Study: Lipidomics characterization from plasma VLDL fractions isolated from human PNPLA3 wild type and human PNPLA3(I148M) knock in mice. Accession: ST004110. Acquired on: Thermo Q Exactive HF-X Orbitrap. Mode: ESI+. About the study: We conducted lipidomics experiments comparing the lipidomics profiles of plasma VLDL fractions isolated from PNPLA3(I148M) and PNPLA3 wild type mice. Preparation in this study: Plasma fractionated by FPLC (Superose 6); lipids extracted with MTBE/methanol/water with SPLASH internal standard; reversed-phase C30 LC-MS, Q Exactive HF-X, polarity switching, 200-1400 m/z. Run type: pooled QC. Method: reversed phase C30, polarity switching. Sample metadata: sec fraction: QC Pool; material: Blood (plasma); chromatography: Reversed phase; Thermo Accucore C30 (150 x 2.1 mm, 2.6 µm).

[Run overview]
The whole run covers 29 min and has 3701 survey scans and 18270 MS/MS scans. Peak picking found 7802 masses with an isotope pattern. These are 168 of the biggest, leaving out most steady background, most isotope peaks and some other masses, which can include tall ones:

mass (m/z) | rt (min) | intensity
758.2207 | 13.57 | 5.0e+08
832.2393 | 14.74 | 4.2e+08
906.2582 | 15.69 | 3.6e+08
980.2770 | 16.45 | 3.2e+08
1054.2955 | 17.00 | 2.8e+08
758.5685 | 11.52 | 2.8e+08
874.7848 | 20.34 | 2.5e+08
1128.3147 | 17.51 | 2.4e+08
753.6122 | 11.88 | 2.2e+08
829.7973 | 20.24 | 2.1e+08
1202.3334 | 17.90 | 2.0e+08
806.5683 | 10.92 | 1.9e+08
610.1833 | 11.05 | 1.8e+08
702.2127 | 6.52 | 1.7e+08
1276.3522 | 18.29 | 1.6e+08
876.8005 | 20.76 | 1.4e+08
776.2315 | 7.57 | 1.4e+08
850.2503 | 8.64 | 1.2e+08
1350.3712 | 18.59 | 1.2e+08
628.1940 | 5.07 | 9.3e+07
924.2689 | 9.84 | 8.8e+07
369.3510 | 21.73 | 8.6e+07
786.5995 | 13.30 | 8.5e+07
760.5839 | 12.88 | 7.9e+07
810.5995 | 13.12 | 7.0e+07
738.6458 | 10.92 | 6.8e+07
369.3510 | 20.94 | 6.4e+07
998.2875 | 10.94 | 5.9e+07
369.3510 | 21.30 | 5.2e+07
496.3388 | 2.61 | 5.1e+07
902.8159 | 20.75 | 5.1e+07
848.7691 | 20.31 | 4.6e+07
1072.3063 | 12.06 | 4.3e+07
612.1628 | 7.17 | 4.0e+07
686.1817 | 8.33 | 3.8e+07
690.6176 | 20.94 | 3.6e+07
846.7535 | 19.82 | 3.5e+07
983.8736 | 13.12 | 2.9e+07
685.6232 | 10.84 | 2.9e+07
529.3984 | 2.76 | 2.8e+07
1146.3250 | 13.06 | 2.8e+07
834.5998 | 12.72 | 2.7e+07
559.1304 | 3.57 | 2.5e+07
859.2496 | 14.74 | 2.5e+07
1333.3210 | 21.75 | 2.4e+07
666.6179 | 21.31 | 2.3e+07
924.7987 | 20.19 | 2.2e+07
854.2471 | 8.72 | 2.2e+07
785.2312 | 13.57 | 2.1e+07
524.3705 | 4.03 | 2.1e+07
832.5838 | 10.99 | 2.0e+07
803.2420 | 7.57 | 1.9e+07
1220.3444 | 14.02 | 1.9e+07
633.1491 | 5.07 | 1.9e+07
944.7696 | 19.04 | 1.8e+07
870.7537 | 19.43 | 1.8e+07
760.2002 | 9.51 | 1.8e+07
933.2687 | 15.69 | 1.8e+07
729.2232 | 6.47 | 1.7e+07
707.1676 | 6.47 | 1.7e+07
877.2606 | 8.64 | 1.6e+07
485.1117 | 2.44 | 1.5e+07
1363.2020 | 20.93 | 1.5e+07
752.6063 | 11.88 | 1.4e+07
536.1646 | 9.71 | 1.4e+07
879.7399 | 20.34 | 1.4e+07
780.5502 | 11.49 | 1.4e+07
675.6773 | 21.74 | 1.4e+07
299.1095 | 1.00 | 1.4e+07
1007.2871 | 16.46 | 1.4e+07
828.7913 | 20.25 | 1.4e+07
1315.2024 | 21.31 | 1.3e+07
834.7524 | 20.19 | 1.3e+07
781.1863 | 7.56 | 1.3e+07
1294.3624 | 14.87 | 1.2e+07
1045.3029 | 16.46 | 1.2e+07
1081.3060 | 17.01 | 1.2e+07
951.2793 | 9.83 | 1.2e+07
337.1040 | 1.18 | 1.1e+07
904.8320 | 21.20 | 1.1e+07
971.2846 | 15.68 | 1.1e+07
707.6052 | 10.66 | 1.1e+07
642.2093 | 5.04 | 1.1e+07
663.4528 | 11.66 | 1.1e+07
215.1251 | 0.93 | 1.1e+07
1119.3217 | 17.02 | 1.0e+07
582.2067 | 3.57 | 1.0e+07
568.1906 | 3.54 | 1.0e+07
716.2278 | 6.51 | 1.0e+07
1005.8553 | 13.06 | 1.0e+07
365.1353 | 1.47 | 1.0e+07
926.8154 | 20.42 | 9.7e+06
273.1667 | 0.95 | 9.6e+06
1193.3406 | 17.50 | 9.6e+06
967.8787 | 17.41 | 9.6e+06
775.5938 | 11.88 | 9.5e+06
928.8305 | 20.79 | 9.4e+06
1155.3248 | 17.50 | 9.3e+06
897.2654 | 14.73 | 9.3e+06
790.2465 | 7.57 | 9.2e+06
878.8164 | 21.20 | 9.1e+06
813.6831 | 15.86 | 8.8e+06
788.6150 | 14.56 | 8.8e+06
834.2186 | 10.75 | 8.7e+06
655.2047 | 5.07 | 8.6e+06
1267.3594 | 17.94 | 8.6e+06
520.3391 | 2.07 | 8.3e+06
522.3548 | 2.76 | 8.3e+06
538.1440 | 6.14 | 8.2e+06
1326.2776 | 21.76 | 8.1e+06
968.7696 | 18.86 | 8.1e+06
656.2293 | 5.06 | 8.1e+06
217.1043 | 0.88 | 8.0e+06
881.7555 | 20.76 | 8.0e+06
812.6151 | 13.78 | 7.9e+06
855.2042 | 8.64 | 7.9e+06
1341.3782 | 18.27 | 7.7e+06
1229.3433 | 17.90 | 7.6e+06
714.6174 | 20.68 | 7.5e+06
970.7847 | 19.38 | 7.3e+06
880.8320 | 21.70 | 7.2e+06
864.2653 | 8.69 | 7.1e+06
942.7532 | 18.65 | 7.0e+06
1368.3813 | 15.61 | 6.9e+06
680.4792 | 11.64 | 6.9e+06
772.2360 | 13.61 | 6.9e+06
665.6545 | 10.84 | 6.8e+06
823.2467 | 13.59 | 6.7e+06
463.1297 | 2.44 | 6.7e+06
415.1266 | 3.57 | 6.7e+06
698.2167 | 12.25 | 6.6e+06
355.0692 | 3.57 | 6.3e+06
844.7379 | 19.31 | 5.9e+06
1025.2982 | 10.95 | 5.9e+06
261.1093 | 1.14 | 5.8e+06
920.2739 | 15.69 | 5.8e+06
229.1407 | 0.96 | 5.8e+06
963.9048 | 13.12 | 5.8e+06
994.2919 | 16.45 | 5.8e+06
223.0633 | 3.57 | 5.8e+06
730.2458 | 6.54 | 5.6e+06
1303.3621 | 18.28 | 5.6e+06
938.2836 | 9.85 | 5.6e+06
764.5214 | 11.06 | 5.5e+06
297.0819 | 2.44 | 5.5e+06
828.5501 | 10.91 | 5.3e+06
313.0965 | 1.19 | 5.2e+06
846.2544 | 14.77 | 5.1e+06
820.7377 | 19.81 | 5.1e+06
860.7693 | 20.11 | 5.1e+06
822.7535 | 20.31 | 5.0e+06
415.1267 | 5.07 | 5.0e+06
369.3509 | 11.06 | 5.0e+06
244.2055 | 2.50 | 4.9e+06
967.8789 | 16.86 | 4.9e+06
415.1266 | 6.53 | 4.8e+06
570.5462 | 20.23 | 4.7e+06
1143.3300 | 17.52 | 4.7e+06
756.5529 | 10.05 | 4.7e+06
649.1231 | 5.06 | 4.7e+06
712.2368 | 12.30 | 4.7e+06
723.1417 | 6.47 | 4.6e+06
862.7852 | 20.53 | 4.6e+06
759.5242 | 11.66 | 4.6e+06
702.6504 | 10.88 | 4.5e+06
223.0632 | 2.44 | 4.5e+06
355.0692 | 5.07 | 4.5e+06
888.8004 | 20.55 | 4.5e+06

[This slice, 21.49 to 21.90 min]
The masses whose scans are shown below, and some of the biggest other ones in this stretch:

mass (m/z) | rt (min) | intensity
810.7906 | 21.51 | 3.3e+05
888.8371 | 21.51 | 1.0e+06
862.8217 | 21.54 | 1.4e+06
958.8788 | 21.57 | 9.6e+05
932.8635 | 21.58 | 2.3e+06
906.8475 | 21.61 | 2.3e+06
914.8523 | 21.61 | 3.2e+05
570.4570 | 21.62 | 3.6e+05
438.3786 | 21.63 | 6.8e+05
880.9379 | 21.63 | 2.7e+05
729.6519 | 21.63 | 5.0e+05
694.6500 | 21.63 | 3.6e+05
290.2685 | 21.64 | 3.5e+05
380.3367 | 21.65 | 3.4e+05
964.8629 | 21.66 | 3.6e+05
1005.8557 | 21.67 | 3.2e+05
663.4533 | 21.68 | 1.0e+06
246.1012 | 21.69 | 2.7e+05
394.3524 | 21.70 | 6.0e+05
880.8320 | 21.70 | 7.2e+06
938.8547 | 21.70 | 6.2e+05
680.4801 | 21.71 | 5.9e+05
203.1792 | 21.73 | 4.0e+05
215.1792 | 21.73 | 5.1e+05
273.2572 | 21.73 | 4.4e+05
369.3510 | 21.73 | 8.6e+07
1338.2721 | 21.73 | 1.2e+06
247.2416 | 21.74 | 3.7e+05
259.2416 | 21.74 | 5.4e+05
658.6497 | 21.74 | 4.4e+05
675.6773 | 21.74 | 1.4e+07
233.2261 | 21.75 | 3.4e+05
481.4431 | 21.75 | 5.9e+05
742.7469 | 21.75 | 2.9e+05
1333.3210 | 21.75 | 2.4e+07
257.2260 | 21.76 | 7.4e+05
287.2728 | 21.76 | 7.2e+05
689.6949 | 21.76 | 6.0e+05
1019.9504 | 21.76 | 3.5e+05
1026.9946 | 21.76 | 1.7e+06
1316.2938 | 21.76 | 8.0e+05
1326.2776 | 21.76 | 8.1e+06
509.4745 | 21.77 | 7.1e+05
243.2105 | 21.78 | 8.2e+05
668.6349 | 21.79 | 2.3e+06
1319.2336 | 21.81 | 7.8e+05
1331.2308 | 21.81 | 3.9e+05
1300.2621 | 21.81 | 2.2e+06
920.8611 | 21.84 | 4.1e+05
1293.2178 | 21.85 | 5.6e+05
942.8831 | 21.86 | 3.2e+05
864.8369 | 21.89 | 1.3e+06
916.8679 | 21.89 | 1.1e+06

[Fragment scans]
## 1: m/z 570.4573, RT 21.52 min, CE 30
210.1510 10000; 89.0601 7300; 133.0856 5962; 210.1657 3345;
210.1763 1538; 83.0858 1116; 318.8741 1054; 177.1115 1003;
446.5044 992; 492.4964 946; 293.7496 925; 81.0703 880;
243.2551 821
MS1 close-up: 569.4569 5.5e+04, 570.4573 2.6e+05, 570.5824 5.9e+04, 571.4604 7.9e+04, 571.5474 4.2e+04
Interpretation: Tentative composition C29H64NO9+. Much of the strong signal is not assigned to this ion.

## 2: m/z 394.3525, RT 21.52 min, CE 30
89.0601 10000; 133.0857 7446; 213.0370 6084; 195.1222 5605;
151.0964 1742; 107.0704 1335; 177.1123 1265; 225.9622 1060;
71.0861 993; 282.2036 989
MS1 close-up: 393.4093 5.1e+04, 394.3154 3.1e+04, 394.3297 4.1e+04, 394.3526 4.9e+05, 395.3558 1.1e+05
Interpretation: Likely formula C21H44O5 ([M+NH4]+, ion C21H48NO5+).
Fragment ions: 71.0861: C5H11+; 107.0704: C4H11O3+; 151.0964: C6H15O4+; 195.1222: C8H19O5+
Ranked candidates for C21H44O5 [M+NH4]+: 2-[2-[2-(2-tridecoxyethoxy)ethoxy]ethoxy]ethanol, CCCCCCCCCCCCCOCCOCCOCCOCCO, p=0.09; 2-[2-[2-(2-tridecan-7-yloxyethoxy)ethoxy]ethoxy]ethanol, CCCCCCC(CCCCCC)OCCOCCOCCOCCO, p=0.06; CCCCCCCCCCCC(C)OCCOCCOCCOCCO (in silico), p=0.04; something else, p=0.81

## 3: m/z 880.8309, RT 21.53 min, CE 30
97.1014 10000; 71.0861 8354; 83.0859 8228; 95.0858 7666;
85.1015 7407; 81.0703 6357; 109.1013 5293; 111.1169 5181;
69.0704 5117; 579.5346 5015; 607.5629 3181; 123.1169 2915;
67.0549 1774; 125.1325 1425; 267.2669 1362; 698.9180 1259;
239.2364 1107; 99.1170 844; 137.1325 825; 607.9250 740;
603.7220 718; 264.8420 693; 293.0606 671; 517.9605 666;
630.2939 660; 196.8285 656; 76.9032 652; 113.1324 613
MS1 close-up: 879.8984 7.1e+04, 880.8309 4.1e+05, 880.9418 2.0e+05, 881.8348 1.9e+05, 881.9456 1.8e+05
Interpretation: Level 3: TG 52:0 | C55H106O6 | [M+NH4]+. Only the total of carbons and double bonds is known.
Fragment ions: 67.0549: C5H7+; 69.0704: C5H9+; 71.0861: C5H11+; 81.0703: C6H9+; 83.0859: C6H11+; 85.1015: C6H13+; 95.0858: C7H11+; 97.1014: C7H13+; 99.1170: C7H15+; 109.1013: C8H13+; 111.1169: C8H15+; 113.1324: C8H17+; 123.1169: C9H15+; 125.1325: C9H17+; 137.1325: C10H17+; 239.2364: C16H31O+; 579.5346: C37H71O4+

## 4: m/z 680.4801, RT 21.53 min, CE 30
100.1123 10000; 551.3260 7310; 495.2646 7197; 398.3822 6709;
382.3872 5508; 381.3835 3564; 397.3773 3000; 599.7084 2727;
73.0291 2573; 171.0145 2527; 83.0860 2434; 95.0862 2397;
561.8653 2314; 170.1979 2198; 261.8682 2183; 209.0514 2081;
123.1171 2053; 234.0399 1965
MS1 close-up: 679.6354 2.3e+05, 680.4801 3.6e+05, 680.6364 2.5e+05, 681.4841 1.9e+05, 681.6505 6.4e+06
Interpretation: Tentative composition C42H67NO4P+. Another ion of the same compound would help confirm this. The spectrum may be mixed.

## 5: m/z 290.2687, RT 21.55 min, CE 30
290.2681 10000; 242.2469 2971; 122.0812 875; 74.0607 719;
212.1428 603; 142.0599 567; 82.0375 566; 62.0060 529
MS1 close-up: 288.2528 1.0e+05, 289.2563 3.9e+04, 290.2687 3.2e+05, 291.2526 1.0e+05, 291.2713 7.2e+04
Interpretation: Likely formula C16H35NO3 ([M+H]+, ion C16H36NO3+).

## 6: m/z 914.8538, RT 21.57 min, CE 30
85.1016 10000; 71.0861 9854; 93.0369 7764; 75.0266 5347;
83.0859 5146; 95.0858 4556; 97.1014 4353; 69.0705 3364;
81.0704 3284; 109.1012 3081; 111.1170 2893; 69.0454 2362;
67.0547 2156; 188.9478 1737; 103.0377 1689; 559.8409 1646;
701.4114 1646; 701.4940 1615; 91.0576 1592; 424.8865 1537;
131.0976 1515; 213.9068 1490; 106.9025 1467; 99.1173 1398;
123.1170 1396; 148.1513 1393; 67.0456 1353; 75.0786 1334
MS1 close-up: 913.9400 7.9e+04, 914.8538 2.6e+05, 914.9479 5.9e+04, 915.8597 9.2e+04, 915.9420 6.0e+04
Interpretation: Likely formula C59H108O5 ([M+NH4]+, ion C59H112NO5+). Class: Glycerolipids.
Fragment ions: 67.0547: C5H7+; 69.0705: C5H9+; 71.0861: C5H11+; 81.0704: C6H9+; 83.0859: C6H11+; 85.1016: C6H13+; 95.0858: C7H11+; 97.1014: C7H13+; 99.1173: C7H15+; 109.1012: C8H13+; 111.1170: C8H15+; 123.1170: C9H15+

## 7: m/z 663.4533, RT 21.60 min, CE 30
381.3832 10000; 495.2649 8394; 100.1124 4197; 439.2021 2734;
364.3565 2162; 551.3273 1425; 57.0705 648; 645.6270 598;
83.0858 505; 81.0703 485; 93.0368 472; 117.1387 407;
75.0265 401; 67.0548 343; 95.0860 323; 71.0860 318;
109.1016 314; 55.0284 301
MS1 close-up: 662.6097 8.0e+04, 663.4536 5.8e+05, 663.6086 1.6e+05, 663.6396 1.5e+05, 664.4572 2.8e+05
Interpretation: Likely formula C42H63O4P ([M+H]+, ion C42H64O4P+).

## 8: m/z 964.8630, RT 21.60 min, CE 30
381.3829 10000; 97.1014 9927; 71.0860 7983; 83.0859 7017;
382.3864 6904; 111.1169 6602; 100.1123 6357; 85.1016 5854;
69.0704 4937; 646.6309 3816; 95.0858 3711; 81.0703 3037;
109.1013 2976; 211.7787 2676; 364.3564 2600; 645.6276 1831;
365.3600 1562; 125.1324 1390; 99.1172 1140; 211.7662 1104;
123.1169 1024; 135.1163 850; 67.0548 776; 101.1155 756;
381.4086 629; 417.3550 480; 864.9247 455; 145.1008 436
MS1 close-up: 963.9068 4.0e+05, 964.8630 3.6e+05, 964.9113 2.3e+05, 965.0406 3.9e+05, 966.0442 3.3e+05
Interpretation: Low-mass fragments fit 125.1324 C9H17+, 123.1169 C9H15+, 111.1169 C8H15+, 109.1013 C8H13+, 100.1123 C6H14N+, 99.1172 C7H15+, 97.1014 C7H13+, 95.0858 C7H11+, 85.1016 C6H13+, 83.0859 C6H11+, 81.0703 C6H9+, 71.0860 C5H11+, 69.0704 C5H9+, 67.0548 C5H7+. The spectrum may be mixed.

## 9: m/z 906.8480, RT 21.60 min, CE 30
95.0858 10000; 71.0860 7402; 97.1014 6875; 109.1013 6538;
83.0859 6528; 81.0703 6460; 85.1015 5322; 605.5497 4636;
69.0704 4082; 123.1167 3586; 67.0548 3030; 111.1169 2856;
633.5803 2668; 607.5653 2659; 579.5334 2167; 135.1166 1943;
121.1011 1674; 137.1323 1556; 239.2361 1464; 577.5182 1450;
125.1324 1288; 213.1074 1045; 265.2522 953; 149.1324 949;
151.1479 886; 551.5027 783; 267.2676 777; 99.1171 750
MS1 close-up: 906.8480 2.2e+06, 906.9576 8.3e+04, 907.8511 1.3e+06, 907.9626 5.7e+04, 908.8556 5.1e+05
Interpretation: triacylglycerol; TG 54:1; C57H108O6; [M+NH4]+.
Fragment ions: 67.0548: C5H7+; 69.0704: C5H9+; 71.0860: C5H11+; 81.0703: C6H9+; 83.0859: C6H11+; 85.1015: C6H13+; 95.0858: C7H11+; 97.1014: C7H13+; 99.1171: C7H15+; 109.1013: C8H13+; 111.1169: C8H15+; 121.1011: C9H13+; 123.1167: C9H15+; 125.1324: C9H17+; 135.1166: C10H15+; 137.1323: C10H17+; 149.1324: C11H17+; 151.1479: C11H19+; 265.2522: C18H33O+; 267.2676: C18H35O+; 551.5027: C35H67O4+; 577.5182: C37H69O4+; 605.5497: C39H73O4+; 607.5653: C39H75O4+

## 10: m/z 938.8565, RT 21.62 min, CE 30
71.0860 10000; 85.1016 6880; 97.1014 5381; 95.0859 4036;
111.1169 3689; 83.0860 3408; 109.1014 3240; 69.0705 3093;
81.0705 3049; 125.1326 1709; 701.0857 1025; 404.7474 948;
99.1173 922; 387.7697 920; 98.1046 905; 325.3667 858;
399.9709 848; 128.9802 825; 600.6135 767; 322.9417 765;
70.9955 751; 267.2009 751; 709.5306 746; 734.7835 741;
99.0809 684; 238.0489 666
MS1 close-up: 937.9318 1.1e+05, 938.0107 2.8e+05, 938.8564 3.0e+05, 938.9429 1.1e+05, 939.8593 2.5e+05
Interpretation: Low-mass fragments fit 125.1326 C9H17+, 111.1169 C8H15+, 109.1014 C8H13+, 99.1173 C7H15+, 99.0809 C6H11O+, 97.1014 C7H13+, 95.0859 C7H11+, 85.1016 C6H13+, 83.0860 C6H11+, 81.0705 C6H9+, 71.0860 C5H11+.

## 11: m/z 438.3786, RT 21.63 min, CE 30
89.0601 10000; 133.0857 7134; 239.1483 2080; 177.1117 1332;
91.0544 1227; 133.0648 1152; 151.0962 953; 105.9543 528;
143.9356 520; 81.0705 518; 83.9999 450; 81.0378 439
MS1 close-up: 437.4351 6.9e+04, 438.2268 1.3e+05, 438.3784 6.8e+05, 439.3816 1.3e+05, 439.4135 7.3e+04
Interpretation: Likely formula C23H48O6 ([M+NH4]+, ion C23H52NO6+). Class: Organooxygen compounds.
Fragment ions: 81.0705: C6H9+; 91.0544: C7H7+; 133.0648: C9H9O+; 151.0962: C6H15O4+; 239.1483: C10H23O6+
Ranked candidates for C23H48O6 [M+NH4]+: 2-[2-[2-[2-(2-tridecoxyethoxy)ethoxy]ethoxy]ethoxy]ethanol, CCCCCCCCCCCCCOCCOCCOCCOCCOCCO, p=0.13; CCCCCCCCCCCC(C)OCCOCCOCCOCCOCCO (in silico), p=0.08; CCCCCCCC(CCCCC)OCCOCCOCCOCCOCCO, p=0.03; something else, p=0.76

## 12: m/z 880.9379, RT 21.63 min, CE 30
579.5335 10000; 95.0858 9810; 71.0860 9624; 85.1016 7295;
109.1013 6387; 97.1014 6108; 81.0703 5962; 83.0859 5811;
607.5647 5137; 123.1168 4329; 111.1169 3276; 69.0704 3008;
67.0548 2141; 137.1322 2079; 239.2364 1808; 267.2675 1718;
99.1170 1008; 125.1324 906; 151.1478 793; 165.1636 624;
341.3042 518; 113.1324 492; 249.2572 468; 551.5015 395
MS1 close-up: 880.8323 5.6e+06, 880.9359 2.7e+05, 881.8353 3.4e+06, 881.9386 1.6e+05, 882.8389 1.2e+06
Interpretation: Low-mass fragments fit 165.1636 C12H21+, 151.1478 C11H19+, 137.1322 C10H17+, 125.1324 C9H17+, 123.1168 C9H15+, 111.1169 C8H15+, 109.1013 C8H13+, 99.1170 C7H15+, 97.1014 C7H13+, 95.0858 C7H11+, 85.1016 C6H13+, 83.0859 C6H11+, 81.0703 C6H9+, 71.0860 C5H11+, 69.0704 C5H9+, 67.0548 C5H7+. The spectrum may be mixed.

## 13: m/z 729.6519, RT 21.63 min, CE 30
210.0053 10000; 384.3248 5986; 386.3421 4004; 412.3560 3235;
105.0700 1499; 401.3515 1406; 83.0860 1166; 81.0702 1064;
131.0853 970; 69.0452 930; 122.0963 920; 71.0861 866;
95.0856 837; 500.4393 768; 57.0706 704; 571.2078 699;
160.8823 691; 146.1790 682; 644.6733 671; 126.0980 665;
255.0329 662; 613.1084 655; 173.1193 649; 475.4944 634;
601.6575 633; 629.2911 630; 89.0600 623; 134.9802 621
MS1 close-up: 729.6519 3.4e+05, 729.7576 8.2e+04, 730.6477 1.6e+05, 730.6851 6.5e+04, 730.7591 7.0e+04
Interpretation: Low-mass fragments fit 131.0853 C10H11+, 122.0963 C8H12N+, 105.0700 C8H9+, 95.0856 C7H11+, 89.0600 C4H9O2+, 83.0860 C6H11+, 81.0702 C6H9+, 71.0861 C5H11+, 69.0452 C3H5N2+.

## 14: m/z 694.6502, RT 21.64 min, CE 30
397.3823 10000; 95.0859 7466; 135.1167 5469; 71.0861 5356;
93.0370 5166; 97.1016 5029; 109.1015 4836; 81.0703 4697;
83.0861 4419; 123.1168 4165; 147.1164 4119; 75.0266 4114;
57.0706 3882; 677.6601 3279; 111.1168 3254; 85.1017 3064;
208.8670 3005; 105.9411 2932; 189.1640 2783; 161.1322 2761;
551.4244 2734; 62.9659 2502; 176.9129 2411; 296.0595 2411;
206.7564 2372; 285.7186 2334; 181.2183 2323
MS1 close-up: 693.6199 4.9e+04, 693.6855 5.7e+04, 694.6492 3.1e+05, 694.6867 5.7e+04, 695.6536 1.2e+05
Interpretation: Candidate ion formulas, none certain: C47H84NO2+, score 0.58. If right, neutral C47H80O2, [M+NH4]+. Under C47H84NO2+: assigned ions: 397.3823 C29H49+, 189.1640 C14H21+, 161.1322 C12H17+, 147.1164 C11H15+, 135.1167 C10H15+, 123.1168 C9H15+, 111.1168 C8H15+, 109.1015 C8H13+, 97.1016 C7H13+, 95.0859 C7H11+, 85.1017 C6H13+, 83.0861 C6H11+, 81.0703 C6H9+, 71.0861 C5H11+, 57.0706 C4H9+.

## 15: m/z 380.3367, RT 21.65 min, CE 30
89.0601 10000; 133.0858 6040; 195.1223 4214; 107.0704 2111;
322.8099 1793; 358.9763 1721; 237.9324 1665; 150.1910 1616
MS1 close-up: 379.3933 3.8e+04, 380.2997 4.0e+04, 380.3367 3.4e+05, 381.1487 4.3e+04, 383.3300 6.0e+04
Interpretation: Likely 3,6,9,12-Tetraoxatetracosan-1-ol, CCCCCCCCCCCCOCCOCCOCCOCCO or a close isomer (C20H42O5, [M+NH4]+). Class: Organooxygen compounds.
Fragment ions: 107.0704: C4H11O3+; 195.1223: C8H19O5+
Ranked candidates for C20H42O5 [M+NH4]+: 3,6,9,12-Tetraoxatetracosan-1-ol, CCCCCCCCCCCCOCCOCCOCCOCCO, p=0.33; 2-[2-[2-(2-dodecan-2-yloxyethoxy)ethoxy]ethoxy]ethanol, CCCCCCCCCCC(C)OCCOCCOCCOCCO, p=0.09; 2-[2-[2-(2-dodecan-3-yloxyethoxy)ethoxy]ethoxy]ethanol, CCCCCCCCCC(CC)OCCOCCOCCOCCO, p=0.06; something else, p=0.52

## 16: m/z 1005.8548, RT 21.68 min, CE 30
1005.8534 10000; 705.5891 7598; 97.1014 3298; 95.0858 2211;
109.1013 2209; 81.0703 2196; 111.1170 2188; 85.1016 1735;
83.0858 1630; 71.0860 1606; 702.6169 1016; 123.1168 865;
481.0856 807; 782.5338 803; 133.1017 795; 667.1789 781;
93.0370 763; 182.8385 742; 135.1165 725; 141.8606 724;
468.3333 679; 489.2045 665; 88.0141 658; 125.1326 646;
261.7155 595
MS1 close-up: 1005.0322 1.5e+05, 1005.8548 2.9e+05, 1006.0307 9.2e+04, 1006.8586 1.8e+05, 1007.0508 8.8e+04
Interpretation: Low-mass fragments fit 135.1165 C10H15+, 133.1017 C10H13+, 125.1326 C9H17+, 123.1168 C9H15+, 111.1170 C8H15+, 109.1013 C8H13+, 97.1014 C7H13+, 95.0858 C7H11+, 85.1016 C6H13+, 83.0858 C6H11+, 81.0703 C6H9+, 71.0860 C5H11+.

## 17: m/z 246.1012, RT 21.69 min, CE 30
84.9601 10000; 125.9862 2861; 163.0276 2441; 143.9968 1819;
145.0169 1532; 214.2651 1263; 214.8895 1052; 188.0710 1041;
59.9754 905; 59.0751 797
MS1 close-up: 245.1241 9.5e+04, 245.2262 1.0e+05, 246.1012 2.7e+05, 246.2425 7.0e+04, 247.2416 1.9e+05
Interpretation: Probably not a sample metabolite as such: calcium adduct ion, CaC9H20NO4+.

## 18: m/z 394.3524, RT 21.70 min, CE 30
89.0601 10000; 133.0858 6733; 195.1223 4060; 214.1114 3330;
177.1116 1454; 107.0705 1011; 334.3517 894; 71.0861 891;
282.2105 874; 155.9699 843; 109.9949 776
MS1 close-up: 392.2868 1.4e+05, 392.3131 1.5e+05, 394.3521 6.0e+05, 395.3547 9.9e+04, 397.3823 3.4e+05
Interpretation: Likely formula C21H44O5 ([M+NH4]+, ion C21H48NO5+). Class: Organooxygen compounds.
Fragment ions: 71.0861: C5H11+; 107.0705: C4H11O3+; 195.1223: C8H19O5+
Ranked candidates for C21H44O5 [M+NH4]+: 2-[2-[2-(2-tridecoxyethoxy)ethoxy]ethoxy]ethanol, CCCCCCCCCCCCCOCCOCCOCCOCCO, p=0.09; 2-[2-[2-(2-tridecan-7-yloxyethoxy)ethoxy]ethoxy]ethanol, CCCCCCC(CCCCCC)OCCOCCOCCOCCO, p=0.06; CCCCCCCCCCCC(C)OCCOCCOCCOCCO (in silico), p=0.04; something else, p=0.81

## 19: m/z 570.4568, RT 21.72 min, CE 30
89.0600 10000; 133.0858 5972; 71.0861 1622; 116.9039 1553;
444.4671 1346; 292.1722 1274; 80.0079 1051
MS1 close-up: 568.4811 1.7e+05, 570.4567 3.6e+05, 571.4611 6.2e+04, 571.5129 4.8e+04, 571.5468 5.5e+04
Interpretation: Likely formula C29H60O9 ([M+NH4]+, ion C29H64NO9+). Class: Organooxygen compounds.
Fragment ions: 71.0861: C5H11+; 89.0600: C4H9O2+; 133.0858: C6H13O3+
Ranked candidates for C29H60O9 [M+NH4]+: CCCCCCCCCCCCCOCCOCCOCCOCCOCCOCCOCCOCCO, p=0.22; CCCCCCCCCCCCOCC(C)OCCOCCOCCOCCOCCOCCOCCO, p=0.03; CC(C)CCCCCCCCCCOCCOCCOCCOCCOCCOCCOCCOCCO, p=0.03; something else, p=0.72

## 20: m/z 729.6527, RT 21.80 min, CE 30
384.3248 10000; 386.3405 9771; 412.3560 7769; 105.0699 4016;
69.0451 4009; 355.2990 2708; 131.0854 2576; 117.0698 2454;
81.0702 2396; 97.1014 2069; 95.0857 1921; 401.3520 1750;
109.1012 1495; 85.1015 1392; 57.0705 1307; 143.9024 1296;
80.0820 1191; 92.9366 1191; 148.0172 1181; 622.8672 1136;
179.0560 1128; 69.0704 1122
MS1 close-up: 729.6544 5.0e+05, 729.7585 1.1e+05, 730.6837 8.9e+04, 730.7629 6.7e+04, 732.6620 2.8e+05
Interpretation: Low-mass fragments fit 131.0854 C10H11+, 117.0698 C9H9+, 109.1012 C8H13+, 105.0699 C8H9+, 97.1014 C7H13+, 95.0857 C7H11+, 85.1015 C6H13+, 81.0702 C6H9+, 69.0704 C5H9+, 69.0451 C3H5N2+.

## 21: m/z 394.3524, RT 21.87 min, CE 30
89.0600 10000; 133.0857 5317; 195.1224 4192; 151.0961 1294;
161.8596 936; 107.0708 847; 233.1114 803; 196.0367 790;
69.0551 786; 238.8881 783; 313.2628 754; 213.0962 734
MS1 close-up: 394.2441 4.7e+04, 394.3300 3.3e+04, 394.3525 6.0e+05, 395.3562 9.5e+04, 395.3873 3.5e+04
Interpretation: Likely formula C21H44O5 ([M+NH4]+, ion C21H48NO5+).
Fragment ions: 107.0708: C4H11O3+; 151.0961: C6H15O4+; 195.1224: C8H19O5+
Ranked candidates for C21H44O5 [M+NH4]+: 2-[2-[2-(2-tridecoxyethoxy)ethoxy]ethoxy]ethanol, CCCCCCCCCCCCCOCCOCCOCCOCCO, p=0.09; 2-[2-[2-(2-tridecan-7-yloxyethoxy)ethoxy]ethoxy]ethanol, CCCCCCC(CCCCCC)OCCOCCOCCOCCO, p=0.06; CCCCCCCCCCCC(C)OCCOCCOCCOCCO (in silico), p=0.04; something else, p=0.81

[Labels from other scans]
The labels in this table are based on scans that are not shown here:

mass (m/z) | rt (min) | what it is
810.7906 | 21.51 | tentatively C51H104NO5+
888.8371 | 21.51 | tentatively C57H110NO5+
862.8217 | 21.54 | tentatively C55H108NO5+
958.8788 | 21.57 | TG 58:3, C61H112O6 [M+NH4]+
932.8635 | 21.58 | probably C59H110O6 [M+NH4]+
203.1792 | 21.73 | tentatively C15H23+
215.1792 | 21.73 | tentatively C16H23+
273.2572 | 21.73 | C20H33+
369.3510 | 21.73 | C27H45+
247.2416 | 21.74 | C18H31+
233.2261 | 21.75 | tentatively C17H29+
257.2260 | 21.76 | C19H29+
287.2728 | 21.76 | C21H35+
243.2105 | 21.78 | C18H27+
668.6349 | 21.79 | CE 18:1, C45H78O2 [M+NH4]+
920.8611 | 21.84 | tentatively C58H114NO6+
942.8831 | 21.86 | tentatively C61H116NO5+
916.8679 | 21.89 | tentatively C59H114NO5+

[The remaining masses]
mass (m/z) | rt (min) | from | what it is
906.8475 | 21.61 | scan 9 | TG 54:1, C57H108O6 [M+NH4]+
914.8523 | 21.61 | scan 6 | probably C59H108O5 [M+NH4]+
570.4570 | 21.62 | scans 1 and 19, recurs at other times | probably C29H60O9 [M+NH4]+ (perhaps background, or a peak's tail)
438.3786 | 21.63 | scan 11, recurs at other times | probably C23H48O6 [M+NH4]+ (perhaps background, or a peak's tail)
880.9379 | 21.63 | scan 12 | unknown
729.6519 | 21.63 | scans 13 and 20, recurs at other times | unknown (perhaps background, or a peak's tail)
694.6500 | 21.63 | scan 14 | unknown
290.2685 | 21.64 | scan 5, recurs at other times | probably C16H35NO3 [M+H]+ (perhaps background, or a peak's tail)
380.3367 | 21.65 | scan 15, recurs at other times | likely 3,6,9,12-Tetraoxatetracosan-1-ol or an isomer, C20H42O5 [M+NH4]+, usually a lab contaminant (perhaps background, or a peak's tail)
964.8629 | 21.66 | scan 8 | unknown
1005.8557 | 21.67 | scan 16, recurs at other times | unknown (perhaps background, or a peak's tail)
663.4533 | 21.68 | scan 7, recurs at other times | probably C42H63O4P [M+H]+ (perhaps background, or a peak's tail)
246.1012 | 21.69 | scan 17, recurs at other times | probably a calcium adduct ion (perhaps background, or a peak's tail)
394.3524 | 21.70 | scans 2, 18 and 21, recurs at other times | probably C21H44O5 [M+NH4]+ (perhaps background, or a peak's tail)
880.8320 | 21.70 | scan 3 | TG 52:0, C55H106O6 [M+NH4]+
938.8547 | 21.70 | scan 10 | unknown
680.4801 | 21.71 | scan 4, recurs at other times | tentatively C42H67NO4P+ (the spectrum may be mixed) (perhaps background, or a peak's tail)
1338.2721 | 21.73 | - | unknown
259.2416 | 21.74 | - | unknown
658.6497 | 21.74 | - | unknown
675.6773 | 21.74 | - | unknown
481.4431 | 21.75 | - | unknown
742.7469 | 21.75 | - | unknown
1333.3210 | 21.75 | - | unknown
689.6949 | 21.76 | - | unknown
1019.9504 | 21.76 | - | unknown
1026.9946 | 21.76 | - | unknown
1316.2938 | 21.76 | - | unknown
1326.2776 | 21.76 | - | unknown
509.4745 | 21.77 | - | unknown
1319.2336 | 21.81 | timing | probably [2M+NH4]+ of the molecule that gives 668.6349 (CE 18:1)
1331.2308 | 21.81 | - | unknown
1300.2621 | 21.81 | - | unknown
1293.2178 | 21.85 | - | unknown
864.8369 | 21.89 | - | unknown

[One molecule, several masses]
- At 21.79 min, 2 masses probably come from one molecule, CE 18:1 (C45H78O2): 668.6349 [M+NH4]+ and 1319.2336 [2M+NH4]+.